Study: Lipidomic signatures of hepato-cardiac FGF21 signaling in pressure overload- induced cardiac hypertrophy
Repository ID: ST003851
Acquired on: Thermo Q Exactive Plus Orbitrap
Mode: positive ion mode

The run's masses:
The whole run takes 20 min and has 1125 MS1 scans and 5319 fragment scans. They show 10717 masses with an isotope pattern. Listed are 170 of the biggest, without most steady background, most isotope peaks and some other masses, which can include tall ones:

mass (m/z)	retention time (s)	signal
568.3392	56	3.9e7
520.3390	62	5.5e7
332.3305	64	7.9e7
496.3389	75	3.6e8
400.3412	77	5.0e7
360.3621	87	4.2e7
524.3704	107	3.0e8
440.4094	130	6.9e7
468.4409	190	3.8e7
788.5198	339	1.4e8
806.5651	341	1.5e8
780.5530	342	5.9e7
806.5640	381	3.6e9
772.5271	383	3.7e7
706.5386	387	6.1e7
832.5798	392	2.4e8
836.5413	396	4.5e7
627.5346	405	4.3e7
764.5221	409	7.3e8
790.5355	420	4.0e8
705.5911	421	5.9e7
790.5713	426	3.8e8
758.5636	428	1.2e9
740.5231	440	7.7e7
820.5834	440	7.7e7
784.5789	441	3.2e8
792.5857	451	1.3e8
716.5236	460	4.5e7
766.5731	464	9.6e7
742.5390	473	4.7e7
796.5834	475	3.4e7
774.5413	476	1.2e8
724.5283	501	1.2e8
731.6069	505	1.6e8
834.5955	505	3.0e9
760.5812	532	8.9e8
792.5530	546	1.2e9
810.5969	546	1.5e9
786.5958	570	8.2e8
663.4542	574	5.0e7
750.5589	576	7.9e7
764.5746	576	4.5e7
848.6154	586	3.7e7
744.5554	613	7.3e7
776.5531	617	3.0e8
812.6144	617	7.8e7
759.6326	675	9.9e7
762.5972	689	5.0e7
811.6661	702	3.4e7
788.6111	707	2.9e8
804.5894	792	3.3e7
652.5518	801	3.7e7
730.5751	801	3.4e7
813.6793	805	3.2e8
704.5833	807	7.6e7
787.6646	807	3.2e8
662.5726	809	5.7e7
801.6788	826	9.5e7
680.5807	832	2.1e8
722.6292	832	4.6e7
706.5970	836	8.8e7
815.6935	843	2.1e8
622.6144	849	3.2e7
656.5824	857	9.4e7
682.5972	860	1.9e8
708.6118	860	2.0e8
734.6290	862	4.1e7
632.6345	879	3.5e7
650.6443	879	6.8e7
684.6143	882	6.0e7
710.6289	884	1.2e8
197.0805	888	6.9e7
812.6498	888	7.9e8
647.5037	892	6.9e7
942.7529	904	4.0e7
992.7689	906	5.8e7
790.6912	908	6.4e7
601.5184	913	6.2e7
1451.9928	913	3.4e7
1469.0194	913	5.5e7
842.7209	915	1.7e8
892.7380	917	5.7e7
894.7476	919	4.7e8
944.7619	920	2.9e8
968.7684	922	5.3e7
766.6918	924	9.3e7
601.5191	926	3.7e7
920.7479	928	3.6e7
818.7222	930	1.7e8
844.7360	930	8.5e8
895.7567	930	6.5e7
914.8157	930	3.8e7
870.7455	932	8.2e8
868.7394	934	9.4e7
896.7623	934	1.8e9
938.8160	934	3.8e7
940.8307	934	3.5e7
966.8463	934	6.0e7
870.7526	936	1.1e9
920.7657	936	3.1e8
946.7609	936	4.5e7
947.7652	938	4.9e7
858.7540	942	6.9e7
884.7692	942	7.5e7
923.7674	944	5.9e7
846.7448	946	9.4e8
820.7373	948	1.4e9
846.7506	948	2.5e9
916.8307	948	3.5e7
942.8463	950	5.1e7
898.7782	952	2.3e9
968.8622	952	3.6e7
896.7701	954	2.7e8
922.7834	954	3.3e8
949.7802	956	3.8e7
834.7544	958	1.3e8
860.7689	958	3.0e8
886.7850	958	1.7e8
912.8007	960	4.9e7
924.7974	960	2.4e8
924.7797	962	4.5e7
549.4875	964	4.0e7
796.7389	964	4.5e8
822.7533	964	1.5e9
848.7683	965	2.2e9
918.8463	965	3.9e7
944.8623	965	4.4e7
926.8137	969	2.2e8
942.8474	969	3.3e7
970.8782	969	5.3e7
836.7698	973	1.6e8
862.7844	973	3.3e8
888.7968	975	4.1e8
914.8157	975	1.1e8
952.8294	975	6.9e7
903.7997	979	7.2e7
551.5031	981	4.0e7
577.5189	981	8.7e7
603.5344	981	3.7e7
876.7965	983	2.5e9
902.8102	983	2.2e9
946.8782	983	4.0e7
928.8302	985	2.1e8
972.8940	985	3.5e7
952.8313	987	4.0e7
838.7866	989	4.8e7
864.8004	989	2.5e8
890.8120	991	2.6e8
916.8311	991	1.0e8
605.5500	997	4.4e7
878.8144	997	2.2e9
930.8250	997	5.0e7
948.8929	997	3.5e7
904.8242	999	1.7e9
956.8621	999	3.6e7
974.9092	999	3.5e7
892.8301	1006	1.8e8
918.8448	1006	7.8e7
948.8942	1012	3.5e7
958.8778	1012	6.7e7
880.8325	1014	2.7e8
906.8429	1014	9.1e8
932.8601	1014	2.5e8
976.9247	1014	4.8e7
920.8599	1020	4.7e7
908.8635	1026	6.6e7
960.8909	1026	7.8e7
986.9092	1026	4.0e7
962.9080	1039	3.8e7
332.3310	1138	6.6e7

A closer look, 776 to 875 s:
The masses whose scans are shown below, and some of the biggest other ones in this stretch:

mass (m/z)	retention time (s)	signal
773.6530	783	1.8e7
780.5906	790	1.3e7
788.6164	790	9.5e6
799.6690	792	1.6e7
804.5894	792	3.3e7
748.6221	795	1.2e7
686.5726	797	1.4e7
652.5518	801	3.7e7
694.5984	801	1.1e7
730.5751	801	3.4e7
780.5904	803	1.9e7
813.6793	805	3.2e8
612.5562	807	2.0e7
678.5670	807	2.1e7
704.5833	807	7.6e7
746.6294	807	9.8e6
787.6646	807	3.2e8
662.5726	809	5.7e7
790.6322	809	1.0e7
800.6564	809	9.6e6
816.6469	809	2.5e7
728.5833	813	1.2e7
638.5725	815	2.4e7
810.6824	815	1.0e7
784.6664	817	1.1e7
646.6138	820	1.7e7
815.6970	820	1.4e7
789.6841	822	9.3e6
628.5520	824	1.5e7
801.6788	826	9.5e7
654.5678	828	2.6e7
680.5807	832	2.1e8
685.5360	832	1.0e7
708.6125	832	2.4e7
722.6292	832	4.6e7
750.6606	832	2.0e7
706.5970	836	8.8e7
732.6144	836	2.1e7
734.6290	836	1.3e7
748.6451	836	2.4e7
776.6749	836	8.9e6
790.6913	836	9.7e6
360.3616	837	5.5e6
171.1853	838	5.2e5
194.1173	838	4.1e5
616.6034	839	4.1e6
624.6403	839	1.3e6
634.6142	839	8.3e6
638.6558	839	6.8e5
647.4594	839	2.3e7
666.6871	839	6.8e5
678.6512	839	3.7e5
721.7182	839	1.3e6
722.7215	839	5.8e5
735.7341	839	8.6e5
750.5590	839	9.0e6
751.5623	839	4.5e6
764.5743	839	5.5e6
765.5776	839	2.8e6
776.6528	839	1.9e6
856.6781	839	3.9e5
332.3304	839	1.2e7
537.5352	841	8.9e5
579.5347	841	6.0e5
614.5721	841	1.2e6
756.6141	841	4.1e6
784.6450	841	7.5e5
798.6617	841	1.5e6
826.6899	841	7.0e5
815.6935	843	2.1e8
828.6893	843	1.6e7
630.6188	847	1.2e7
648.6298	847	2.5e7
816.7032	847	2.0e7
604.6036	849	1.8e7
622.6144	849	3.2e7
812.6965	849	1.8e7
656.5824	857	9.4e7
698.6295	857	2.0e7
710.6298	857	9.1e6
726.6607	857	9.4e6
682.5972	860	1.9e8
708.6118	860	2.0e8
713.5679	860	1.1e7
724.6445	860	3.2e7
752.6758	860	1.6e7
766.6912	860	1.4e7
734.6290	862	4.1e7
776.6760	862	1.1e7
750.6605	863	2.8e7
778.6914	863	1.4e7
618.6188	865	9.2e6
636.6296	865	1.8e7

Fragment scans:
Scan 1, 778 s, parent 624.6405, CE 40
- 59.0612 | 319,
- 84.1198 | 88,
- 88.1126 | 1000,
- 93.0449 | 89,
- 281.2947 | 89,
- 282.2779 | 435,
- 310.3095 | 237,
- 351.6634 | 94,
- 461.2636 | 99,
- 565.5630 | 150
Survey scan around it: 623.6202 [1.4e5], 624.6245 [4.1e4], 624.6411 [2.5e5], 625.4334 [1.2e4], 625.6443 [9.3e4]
Fragments with one fitting formula: 93.0449 C5H5N2+, 88.1126 C5H14N+, 59.0612 C2H7N2+.

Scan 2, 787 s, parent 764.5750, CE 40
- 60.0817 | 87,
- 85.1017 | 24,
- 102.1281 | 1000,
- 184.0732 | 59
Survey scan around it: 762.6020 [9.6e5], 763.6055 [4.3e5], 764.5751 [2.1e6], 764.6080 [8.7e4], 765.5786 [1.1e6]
Fragments with one fitting formula: 102.1281 C6H16N+, 60.0817 C3H10N+.

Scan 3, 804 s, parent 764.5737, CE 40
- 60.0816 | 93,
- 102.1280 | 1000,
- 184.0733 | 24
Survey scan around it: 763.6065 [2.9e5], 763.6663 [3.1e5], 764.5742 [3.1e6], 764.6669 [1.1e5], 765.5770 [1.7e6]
Fragments with one fitting formula: 102.1280 C6H16N+, 60.0816 C3H10N+.

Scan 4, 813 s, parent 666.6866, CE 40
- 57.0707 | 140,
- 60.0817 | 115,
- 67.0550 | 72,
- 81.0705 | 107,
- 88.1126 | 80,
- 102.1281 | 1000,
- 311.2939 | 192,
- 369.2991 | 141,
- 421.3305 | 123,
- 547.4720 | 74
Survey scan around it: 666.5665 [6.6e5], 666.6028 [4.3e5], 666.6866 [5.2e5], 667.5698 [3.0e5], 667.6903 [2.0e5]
Fragments with one fitting formula: 102.1281 C6H16N+, 88.1126 C5H14N+, 81.0705 C6H9+, 67.0550 C5H7+, 60.0817 C3H10N+, 57.0707 C4H9+. Formula candidates: C47H88N+ 0.12. The spectrum may be mixed.

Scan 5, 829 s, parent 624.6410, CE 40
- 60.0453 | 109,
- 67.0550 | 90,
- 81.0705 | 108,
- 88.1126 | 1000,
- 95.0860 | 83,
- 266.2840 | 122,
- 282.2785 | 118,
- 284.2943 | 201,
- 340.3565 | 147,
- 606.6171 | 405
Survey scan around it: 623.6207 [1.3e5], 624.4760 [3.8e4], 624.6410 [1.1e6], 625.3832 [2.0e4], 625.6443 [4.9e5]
Fragments with one fitting formula: 95.0860 C7H11+, 88.1126 C5H14N+, 81.0705 C6H9+, 67.0550 C5H7+, 60.0453 C2H6NO+.

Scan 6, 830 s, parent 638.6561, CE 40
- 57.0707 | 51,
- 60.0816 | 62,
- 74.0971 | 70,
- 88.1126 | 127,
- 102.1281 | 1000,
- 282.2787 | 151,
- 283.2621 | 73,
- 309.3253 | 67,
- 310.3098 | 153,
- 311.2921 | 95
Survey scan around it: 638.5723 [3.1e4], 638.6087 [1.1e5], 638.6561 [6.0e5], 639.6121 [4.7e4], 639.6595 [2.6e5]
Fragments with one fitting formula: 102.1281 C6H16N+, 88.1126 C5H14N+, 74.0971 C4H12N+, 60.0816 C3H10N+, 57.0707 C4H9+. Formula candidates: C45H84N+ 0.14.

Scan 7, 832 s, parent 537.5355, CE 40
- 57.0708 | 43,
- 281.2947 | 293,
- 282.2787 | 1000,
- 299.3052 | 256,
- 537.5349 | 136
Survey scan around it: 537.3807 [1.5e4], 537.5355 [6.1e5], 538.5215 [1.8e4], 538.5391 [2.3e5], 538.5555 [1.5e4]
Tentatively N-[2-(hexadecanoylamino)ethyl]hexadecanamide, CCCCCCCCCCCCCCCC(=O)NCCNC(=O)CCCCCCCCCCCCCCC or a related isomer (C34H68N2O2, [M+H]+). (p = 0.51). Likely class: Fatty Acyls.
Candidates for C34H68N2O2 [M+H]+, with the chance of each: 0.42 N-[2-(hexadecanoylamino)ethyl]hexadecanamide, CCCCCCCCCCCCCCCC(=O)NCCNC(=O)CCCCCCCCCCCCCCC | 0.04 2-hexyl-N-[2-(2-hexyldecanoylamino)ethyl]decanamide, CCCCCCCCC(CCCCCC)C(=O)NCCNC(=O)C(CCCCCC)CCCCCCCC | 0.54 not listed
Fragment ions: 57.0708: C4H9+ | 281.2947: C18H37N2+ | 282.2787: C18H36NO+ | 299.3052: C18H39N2O+ | 537.5349: C34H69N2O2+ precursor

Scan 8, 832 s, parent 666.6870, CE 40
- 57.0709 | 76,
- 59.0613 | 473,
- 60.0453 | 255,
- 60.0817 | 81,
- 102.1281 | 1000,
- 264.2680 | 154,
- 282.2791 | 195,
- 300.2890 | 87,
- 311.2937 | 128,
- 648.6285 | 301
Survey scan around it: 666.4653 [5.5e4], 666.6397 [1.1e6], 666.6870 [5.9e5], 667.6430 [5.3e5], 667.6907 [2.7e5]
Fragments with one fitting formula: 102.1281 C6H16N+, 60.0817 C3H10N+, 60.0453 C2H6NO+, 59.0613 C2H7N2+, 57.0709 C4H9+. The spectrum may be mixed.

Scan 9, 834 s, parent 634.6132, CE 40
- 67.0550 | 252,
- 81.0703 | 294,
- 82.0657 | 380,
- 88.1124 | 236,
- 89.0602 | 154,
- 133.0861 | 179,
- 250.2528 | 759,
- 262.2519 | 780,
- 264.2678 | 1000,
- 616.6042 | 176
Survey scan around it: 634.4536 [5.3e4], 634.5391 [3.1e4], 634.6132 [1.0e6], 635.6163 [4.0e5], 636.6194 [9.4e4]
Likely formula C41H79NO3 ([M+H]+, ion C41H80NO3+). (p = 0.94).
Fragment ions: 67.0550: C5H7+ | 81.0703: C6H9+ | 82.0657: C5H8N+ | 88.1124: C5H14N+ | 250.2528: C17H32N+ | 264.2678: C18H34N+ | 616.6042: C41H78NO2+ (H2O lost)

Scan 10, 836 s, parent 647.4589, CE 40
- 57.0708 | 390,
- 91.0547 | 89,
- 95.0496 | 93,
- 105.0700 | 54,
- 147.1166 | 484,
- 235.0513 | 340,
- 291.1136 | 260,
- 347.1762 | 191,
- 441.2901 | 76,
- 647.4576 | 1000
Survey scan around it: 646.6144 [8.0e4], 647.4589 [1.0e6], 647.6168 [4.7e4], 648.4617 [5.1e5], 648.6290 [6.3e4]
[M+H]+ of C42H63O3P; best candidate, uncertain: Irgafos 168, CC(C)(C)c1ccc(OP(Oc2ccc(C(C)(C)C)cc2C(C)(C)C)Oc2ccc(C(C)(C)C)cc2C(C)(C)C)c(C(C)(C)C)c1. (p = 0.51). Likely class: Benzene and substituted derivatives.
Candidates for C42H63O3P [M+H]+, with the chance of each: 0.51 Irgafos 168, CC(C)(C)c1ccc(OP(Oc2ccc(C(C)(C)C)cc2C(C)(C)C)Oc2ccc(C(C)(C)C)cc2C(C)(C)C)c(C(C)(C)C)c1 | 0.07 tris(3,5-ditert-butylphenyl) phosphite, CC(C)(C)c1cc(OP(Oc2cc(C(C)(C)C)cc(C(C)(C)C)c2)Oc2cc(C(C)(C)C)cc(C(C)(C)C)c2)cc(C(C)(C)C)c1 | 0.42 not listed
Fragment ions: 57.0708: C4H9+ | 91.0547: C7H7+ | 105.0700: C8H9+ | 147.1166: C11H15+ | 235.0513: C12H12O3P+ | 291.1136: C16H20O3P+ | 347.1762: C20H28O3P+ | 647.4576: C42H64O3P+ precursor

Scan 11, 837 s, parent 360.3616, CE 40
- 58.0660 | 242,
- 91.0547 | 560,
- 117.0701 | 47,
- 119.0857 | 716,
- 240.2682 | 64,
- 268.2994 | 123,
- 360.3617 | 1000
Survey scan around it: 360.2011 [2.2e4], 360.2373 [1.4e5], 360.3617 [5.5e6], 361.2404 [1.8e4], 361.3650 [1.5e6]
The ion is C25H46N+. (p = 1.00). Likely class: Benzene and substituted derivatives.
Fragment ions: 58.0660: C3H8N+ | 91.0547: C7H7+ | 117.0701: C9H9+ | 119.0857: C9H11+ | 240.2682: C16H34N+ | 268.2994: C18H38N+ (C7H8 lost) | 360.3617: C25H46N+ precursor

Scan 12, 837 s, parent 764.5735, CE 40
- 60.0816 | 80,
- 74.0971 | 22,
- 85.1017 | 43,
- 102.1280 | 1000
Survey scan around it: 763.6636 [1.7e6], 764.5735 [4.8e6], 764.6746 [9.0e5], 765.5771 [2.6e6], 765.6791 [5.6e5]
Fragments with one fitting formula: 102.1280 C6H16N+, 60.0816 C3H10N+.

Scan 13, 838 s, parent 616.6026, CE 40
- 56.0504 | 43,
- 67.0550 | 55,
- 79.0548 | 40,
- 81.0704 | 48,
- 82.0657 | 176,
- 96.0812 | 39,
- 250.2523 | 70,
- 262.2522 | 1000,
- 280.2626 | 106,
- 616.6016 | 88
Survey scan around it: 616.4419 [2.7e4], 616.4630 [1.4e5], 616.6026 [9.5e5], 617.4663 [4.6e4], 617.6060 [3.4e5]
Elutes with scan 9, and the two masses fit one molecule, C41H79NO3, as [M+H]+ there and [M+H-H2O]+ here. That would make the ion C41H78NO2+.
Fragment ions: 56.0504: C3H6N+ | 67.0550: C5H7+ | 81.0704: C6H9+ | 82.0657: C5H8N+ | 250.2523: C17H32N+ | 262.2522: C18H32N+ | 280.2626: C18H34NO+ | 616.6016: C41H78NO2+ precursor

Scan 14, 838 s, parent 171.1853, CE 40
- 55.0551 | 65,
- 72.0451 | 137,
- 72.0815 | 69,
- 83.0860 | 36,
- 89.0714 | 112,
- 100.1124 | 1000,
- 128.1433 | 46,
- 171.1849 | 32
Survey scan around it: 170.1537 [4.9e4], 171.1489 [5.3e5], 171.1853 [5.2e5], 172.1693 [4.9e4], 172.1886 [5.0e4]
Likely formula C10H22N2 ([M+H]+, ion C10H23N2+). (p = 0.89) The spectrum may be mixed.
Fragment ions: 55.0551: C4H7+ | 72.0815: C4H10N+ (C6H13N lost) | 100.1124: C6H14N+ (C4H9N lost) | 128.1433: C8H18N+ (C2H5N lost) | 171.1849: C10H23N2+ precursor

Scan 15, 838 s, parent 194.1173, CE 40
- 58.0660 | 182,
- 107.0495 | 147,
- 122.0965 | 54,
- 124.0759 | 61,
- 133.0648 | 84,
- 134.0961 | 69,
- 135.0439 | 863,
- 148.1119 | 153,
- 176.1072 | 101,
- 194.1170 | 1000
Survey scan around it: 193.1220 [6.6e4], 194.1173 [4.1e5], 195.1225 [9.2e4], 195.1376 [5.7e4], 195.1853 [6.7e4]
[M]+ of C11H16NO2; best candidate, uncertain: (4-carboxyphenyl)methyl-trimethylazanium, C[N+](C)(C)Cc1ccc(C(=O)O)cc1. (p = 0.54).
Candidates for C11H16NO2 [M]+, with the chance of each: 0.54 (4-carboxyphenyl)methyl-trimethylazanium, C[N+](C)(C)Cc1ccc(C(=O)O)cc1 | 0.06 (3-carboxyphenyl)methyl-trimethylazanium, C[N+](C)(C)Cc1cccc(C(=O)O)c1 | 0.40 not listed
Fragment ions: 58.0660: C3H8N+ | 107.0495: C7H7O+ (C4H9NO lost) | 122.0965: C8H12N+ (C3H4O2 lost) | 124.0759: C7H10NO+ (C4H6O lost) | 133.0648: C9H9O+ (C2H7NO lost) | 134.0961: C9H12N+ (C2H4O2 lost) | 135.0439: C8H7O2+ (C3H9N lost) | 148.1119: C10H14N+ (CH2O2 lost) | 176.1072: C11H14NO+ (H2O lost) | 194.1170: C11H16NO2+ precursor

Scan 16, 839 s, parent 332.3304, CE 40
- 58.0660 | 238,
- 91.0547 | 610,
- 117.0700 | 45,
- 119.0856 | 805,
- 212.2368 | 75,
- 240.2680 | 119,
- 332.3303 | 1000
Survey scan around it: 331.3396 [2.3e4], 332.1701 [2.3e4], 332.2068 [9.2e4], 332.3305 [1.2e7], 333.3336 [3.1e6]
Ion formula probably C23H42N+. (p = 0.79).
Candidates for C23H42N [M]+, with the chance of each: 0.27 dodecyl-[(4-ethylphenyl)methyl]-dimethylazanium, CCCCCCCCCCCC[N+](C)(C)Cc1ccc(CC)cc1 | 0.08 Benzyl-dimethyl-tetradecylammonium, CCCCCCCCCCCCCC[N+](C)(C)Cc1ccccc1 | 0.06 dodecyl-dimethyl-(1-phenylpropan-2-yl)azanium, CCCCCCCCCCCC[N+](C)(C)C(C)Cc1ccccc1 | 0.59 not listed
Fragment ions: 58.0660: C3H8N+ | 91.0547: C7H7+ | 117.0700: C9H9+ | 119.0856: C9H11+ | 212.2368: C14H30N+ | 240.2680: C16H34N+ (C7H8 lost) | 332.3303: C23H42N+ precursor

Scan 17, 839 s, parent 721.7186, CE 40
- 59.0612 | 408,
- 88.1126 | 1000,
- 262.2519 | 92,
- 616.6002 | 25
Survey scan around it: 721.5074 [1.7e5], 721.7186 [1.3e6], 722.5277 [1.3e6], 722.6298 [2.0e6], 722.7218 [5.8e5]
Fragments with one fitting formula: 88.1126 C5H14N+, 59.0612 C2H7N2+. Formula candidates: C46H93N2O3+ 0.47.

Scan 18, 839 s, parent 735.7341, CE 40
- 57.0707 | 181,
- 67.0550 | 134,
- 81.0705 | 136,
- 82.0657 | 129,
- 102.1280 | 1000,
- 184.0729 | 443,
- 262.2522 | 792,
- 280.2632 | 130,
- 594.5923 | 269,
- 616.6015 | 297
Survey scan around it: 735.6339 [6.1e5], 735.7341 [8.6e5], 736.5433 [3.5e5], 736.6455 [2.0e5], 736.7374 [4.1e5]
Fragments with one fitting formula: 102.1280 C6H16N+, 82.0657 C5H8N+, 81.0705 C6H9+, 67.0550 C5H7+, 57.0707 C4H9+.

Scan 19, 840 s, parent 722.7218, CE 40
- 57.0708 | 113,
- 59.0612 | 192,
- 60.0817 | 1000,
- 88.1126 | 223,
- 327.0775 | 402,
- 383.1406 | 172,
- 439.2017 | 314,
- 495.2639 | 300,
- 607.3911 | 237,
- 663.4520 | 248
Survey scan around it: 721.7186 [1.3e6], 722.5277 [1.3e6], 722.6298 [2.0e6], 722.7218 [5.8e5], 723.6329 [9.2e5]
Fragments with one fitting formula: 88.1126 C5H14N+, 60.0817 C3H10N+, 59.0612 C2H7N2+, 57.0708 C4H9+. The spectrum may be mixed.

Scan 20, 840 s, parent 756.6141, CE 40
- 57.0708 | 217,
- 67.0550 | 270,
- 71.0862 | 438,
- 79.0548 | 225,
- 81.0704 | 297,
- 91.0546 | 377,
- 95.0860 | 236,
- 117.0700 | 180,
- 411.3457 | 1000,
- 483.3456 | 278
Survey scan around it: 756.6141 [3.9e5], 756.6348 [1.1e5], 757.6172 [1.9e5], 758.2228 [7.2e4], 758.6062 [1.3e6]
Lipid: TG 44:6 (C47H78O6, [M+NH4]+).
Fragment ions: 57.0708: C4H9+ | 67.0550: C5H7+ | 71.0862: C5H11+ | 79.0548: C6H7+ | 81.0704: C6H9+ | 91.0546: C7H7+ | 95.0860: C7H11+ | 117.0700: C9H9+ | 411.3457: C25H47O4+ | 483.3456: C31H47O4+

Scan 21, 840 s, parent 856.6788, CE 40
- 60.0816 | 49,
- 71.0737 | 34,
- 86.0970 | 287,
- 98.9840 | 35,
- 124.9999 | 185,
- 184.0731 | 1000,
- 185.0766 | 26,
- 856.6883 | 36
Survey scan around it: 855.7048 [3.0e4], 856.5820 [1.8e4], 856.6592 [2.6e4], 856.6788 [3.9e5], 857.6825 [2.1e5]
The ion is C49H95NO8P+. (p = 0.99). Likely class: Glycerophospholipids.
Fragment ions: 60.0816: C3H10N+ | 86.0970: C5H12N+ | 124.9999: C2H6O4P+ | 184.0731: C5H15NO4P+ | 856.6883: C49H95NO8P+ precursor

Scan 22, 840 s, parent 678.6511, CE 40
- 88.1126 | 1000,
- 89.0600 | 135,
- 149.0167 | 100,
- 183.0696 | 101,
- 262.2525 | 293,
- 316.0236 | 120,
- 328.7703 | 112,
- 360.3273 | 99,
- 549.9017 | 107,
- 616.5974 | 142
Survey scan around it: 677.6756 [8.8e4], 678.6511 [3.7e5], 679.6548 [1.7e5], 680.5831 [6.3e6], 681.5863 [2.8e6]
Fragments with one fitting formula: 89.0600 C4H9O2+, 88.1126 C5H14N+. Formula candidates: C42H84N3O3+ 0.46; C47H84NO+ 0.37.

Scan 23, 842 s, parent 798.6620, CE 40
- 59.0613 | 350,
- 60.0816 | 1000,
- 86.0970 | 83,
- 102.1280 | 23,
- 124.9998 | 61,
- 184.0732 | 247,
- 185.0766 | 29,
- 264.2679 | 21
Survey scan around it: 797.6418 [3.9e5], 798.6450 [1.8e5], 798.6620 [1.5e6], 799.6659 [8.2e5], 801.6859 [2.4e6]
Fragments with one fitting formula: 86.0970 C5H12N+, 60.0816 C3H10N+, 59.0613 C2H7N2+.

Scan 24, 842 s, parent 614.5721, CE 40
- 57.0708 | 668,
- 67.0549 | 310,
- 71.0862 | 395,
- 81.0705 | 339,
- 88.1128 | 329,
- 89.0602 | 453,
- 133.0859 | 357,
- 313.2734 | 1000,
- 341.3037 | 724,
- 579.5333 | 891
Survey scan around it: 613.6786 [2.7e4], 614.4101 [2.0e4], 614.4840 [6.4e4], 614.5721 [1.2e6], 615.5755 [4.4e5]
The ion is C37H76NO5+. (p = 1.00). Likely class: Glycerolipids.
Fragment ions: 57.0708: C4H9+ | 67.0549: C5H7+ | 71.0862: C5H11+ | 81.0705: C6H9+ | 313.2734: C19H37O3+ | 579.5333: C37H71O4+ (H2O + NH3 lost)

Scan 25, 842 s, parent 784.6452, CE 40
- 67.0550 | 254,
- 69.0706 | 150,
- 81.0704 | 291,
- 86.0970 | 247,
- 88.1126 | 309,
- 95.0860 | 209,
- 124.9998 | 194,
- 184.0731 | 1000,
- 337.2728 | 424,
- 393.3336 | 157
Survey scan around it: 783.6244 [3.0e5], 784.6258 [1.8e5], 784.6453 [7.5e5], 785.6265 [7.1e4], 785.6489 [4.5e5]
Fragments with one fitting formula: 95.0860 C7H11+, 88.1126 C5H14N+, 86.0970 C5H12N+, 81.0704 C6H9+, 69.0706 C5H9+, 67.0550 C5H7+.

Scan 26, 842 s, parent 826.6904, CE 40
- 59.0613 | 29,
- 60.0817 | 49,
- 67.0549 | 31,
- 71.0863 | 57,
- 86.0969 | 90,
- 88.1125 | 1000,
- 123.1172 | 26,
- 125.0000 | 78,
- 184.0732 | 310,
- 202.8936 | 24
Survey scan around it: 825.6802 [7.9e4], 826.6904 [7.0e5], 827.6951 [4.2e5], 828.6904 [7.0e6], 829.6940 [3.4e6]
Fragments with one fitting formula: 88.1125 C5H14N+, 86.0969 C5H12N+, 71.0863 C5H11+.

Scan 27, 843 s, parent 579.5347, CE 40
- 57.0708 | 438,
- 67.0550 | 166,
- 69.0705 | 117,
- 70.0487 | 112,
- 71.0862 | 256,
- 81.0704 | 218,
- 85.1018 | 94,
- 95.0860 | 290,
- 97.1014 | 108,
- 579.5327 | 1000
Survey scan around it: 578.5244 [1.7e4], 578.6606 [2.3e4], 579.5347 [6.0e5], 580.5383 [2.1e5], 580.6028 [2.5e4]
Likely formula C37H72O5 ([M+H-H2O]+, ion C37H71O4+). (p = 0.83). Likely class: Glycerolipids.
Fragment ions: 57.0708: C4H9+ | 67.0550: C5H7+ | 69.0705: C5H9+ | 71.0862: C5H11+ | 81.0704: C6H9+ | 85.1018: C6H13+ | 95.0860: C7H11+ | 97.1014: C7H13+ | 579.5327: C37H71O4+ precursor

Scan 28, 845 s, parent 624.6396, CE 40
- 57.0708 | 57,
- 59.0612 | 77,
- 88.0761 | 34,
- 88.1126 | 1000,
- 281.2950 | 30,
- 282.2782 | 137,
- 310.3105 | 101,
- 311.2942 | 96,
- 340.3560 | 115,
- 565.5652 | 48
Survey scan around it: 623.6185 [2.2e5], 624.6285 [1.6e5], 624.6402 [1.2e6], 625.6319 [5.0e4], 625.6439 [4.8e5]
Fragments with one fitting formula: 88.1126 C5H14N+, 59.0612 C2H7N2+, 57.0708 C4H9+.

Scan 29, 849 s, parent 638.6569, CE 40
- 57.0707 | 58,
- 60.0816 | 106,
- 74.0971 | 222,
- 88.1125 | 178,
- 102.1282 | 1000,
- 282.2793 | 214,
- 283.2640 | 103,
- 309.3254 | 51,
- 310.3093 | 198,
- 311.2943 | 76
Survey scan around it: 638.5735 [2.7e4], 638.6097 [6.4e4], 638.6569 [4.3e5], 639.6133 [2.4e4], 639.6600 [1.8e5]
Fragments with one fitting formula: 102.1282 C6H16N+, 88.1125 C5H14N+, 74.0971 C4H12N+, 60.0816 C3H10N+, 57.0707 C4H9+. Formula candidates: C45H84N+ 0.43.

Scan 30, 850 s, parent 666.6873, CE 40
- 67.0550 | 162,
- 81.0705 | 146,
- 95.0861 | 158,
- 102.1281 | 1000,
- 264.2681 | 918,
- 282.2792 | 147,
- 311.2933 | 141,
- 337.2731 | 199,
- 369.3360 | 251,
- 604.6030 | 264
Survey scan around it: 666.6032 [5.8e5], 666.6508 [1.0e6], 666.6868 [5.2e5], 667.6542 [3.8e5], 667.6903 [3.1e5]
Fragments with one fitting formula: 102.1281 C6H16N+, 95.0861 C7H11+, 81.0705 C6H9+, 67.0550 C5H7+. Formula candidates: C47H88N+ 0.16. The spectrum may be mixed.

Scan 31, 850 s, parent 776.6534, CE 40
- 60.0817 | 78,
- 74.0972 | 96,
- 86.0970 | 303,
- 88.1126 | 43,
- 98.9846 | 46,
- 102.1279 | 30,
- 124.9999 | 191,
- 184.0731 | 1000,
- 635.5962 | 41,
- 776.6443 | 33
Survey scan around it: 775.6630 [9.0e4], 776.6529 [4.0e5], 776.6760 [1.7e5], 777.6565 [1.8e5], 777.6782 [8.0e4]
ether phosphatidylcholine; PC O-36:0; C44H90NO7P; [M+H]+.
Fragment ions: 60.0817: C3H10N+ | 74.0972: C4H12N+ | 86.0970: C5H12N+ | 88.1126: C5H14N+ | 98.9846: H4O4P+ | 124.9999: C2H6O4P+ | 184.0731: C5H15NO4P+ | 635.5962: C41H79O4+

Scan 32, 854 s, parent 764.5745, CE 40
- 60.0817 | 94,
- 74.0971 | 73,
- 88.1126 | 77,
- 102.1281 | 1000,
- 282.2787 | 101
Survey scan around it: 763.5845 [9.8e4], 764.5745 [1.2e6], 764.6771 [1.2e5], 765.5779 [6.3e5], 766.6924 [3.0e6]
Fragments with one fitting formula: 102.1281 C6H16N+, 88.1126 C5H14N+, 74.0971 C4H12N+, 60.0817 C3H10N+.

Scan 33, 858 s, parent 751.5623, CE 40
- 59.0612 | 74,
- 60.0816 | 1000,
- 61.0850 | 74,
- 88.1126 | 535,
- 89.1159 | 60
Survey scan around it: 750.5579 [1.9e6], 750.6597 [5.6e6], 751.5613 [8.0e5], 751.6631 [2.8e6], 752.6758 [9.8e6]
Fragments with one fitting formula: 88.1126 C5H14N+, 60.0816 C3H10N+, 59.0612 C2H7N2+. The spectrum may be mixed.

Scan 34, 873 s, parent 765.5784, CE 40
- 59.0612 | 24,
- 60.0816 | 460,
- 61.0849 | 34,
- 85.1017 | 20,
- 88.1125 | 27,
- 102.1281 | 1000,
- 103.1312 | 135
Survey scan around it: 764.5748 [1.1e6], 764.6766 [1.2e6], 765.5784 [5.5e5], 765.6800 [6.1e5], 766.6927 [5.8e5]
Ion formula probably C43H83NaO7P+. Another ion of the same compound would help confirm this. Some main peaks are unassigned, so the spectrum may be mixed. The spectrum may be mixed.

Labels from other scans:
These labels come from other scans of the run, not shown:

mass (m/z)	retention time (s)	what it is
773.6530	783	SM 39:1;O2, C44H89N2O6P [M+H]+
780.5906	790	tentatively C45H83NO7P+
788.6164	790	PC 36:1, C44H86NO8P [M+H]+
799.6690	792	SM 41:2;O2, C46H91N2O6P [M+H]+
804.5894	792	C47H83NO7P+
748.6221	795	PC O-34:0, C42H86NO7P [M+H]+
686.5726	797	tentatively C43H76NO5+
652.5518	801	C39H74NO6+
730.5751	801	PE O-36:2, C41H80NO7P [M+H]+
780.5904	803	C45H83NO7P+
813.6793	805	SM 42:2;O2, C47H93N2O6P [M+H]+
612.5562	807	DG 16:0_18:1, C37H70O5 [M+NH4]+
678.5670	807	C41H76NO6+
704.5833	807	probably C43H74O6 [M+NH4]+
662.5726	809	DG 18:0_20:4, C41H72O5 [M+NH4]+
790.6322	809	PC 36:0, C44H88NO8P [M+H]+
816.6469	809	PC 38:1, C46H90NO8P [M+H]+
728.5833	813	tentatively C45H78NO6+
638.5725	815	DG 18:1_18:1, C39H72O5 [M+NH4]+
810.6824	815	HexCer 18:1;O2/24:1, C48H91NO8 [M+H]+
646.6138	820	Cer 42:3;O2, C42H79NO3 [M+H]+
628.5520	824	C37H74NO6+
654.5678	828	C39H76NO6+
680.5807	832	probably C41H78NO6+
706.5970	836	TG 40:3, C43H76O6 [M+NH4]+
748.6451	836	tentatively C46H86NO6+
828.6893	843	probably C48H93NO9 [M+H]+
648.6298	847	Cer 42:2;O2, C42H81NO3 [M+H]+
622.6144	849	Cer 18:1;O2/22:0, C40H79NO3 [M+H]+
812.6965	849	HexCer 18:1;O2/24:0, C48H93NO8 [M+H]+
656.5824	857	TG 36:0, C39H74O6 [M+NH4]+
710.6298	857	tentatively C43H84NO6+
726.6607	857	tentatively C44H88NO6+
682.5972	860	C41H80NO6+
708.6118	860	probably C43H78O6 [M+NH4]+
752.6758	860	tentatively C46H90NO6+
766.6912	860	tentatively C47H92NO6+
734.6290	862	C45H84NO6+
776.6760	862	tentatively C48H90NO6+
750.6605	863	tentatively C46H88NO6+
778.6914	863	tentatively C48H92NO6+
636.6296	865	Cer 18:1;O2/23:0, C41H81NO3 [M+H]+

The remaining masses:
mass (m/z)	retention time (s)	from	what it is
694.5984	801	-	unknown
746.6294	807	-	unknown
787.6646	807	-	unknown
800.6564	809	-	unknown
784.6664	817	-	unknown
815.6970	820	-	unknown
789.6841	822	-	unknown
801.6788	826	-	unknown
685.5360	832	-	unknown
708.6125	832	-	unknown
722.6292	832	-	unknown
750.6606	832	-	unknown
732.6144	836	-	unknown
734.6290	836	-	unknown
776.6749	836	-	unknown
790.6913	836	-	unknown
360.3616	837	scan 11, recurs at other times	C25H46N+ (perhaps background, or a peak's tail)
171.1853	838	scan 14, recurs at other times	probably C10H22N2 [M+H]+ (the spectrum may be mixed) (perhaps background, or a peak's tail)
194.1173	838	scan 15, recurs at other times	tentatively (4-carboxyphenyl)methyl-trimethylazanium, C11H16NO2 [M]+, usually a lab contaminant (perhaps background, or a peak's tail)
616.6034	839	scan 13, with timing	probably [M+H-H2O]+ of the molecule that gives 634.6142 (C41H79NO3)
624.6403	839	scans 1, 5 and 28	unknown
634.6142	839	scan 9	probably C41H79NO3 [M+H]+
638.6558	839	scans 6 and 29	unknown
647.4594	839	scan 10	tentatively Irgafos 168, C42H63O3P [M+H]+, usually a lab contaminant
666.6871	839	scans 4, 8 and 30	unknown
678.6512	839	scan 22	unknown
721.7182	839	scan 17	unknown
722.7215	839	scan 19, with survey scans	probably an isotope peak of 721.7182
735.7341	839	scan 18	unknown
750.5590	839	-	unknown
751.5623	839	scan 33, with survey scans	probably an isotope peak of 750.5590
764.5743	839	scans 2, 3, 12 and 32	unknown
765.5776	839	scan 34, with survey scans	probably an isotope peak of 764.5743, and not the ion that its scan alone suggests
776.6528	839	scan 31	PC O-36:0, C44H90NO7P [M+H]+
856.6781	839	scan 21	C49H95NO8P+
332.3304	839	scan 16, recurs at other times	tentatively C23H42N+ (perhaps background, or a peak's tail)
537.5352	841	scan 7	tentatively N-[2-(hexadecanoylamino)ethyl]hexadecanamide or an isomer, C34H68N2O2 [M+H]+, usually a lab contaminant
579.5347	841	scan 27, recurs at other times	probably C37H72O5 [M+H-H2O]+ (perhaps background, or a peak's tail)
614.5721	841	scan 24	C37H76NO5+
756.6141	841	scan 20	TG 44:6, C47H78O6 [M+NH4]+
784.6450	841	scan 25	unknown
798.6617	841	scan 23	unknown
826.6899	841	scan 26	unknown
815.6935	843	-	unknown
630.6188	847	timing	probably [M+H-H2O]+ of the molecule that gives 648.6298 (Cer 42:2;O2)
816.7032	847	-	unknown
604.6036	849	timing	probably [M+H-H2O]+ of the molecule that gives 622.6144 (Cer 18:1;O2/22:0)
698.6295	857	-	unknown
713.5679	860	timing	probably [M+Na]+ of the molecule that gives 708.6118 (C43H78O6)
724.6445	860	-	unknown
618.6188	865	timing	probably [M+H-H2O]+ of the molecule that gives 636.6296 (Cer 18:1;O2/23:0)

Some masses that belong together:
- At 839 s, 2 masses probably come from one molecule, C41H79NO3: 634.6142 [M+H]+ and 616.6034 [M+H-H2O]+.
- At 847 s, 2 masses probably come from one molecule, Cer 42:2;O2 (C42H81NO3): 648.6298 [M+H]+ and 630.6188 [M+H-H2O]+.
- At 849 s, 2 masses probably come from one molecule, Cer 18:1;O2/22:0 (C40H79NO3): 622.6144 [M+H]+ and 604.6036 [M+H-H2O]+.
- At 860 s, 2 masses probably come from one molecule, C43H78O6: 708.6118 [M+NH4]+ and 713.5679 [M+Na]+.
- At 865 s, 2 masses probably come from one molecule, Cer 18:1;O2/23:0 (C41H81NO3): 636.6296 [M+H]+ and 618.6188 [M+H-H2O]+.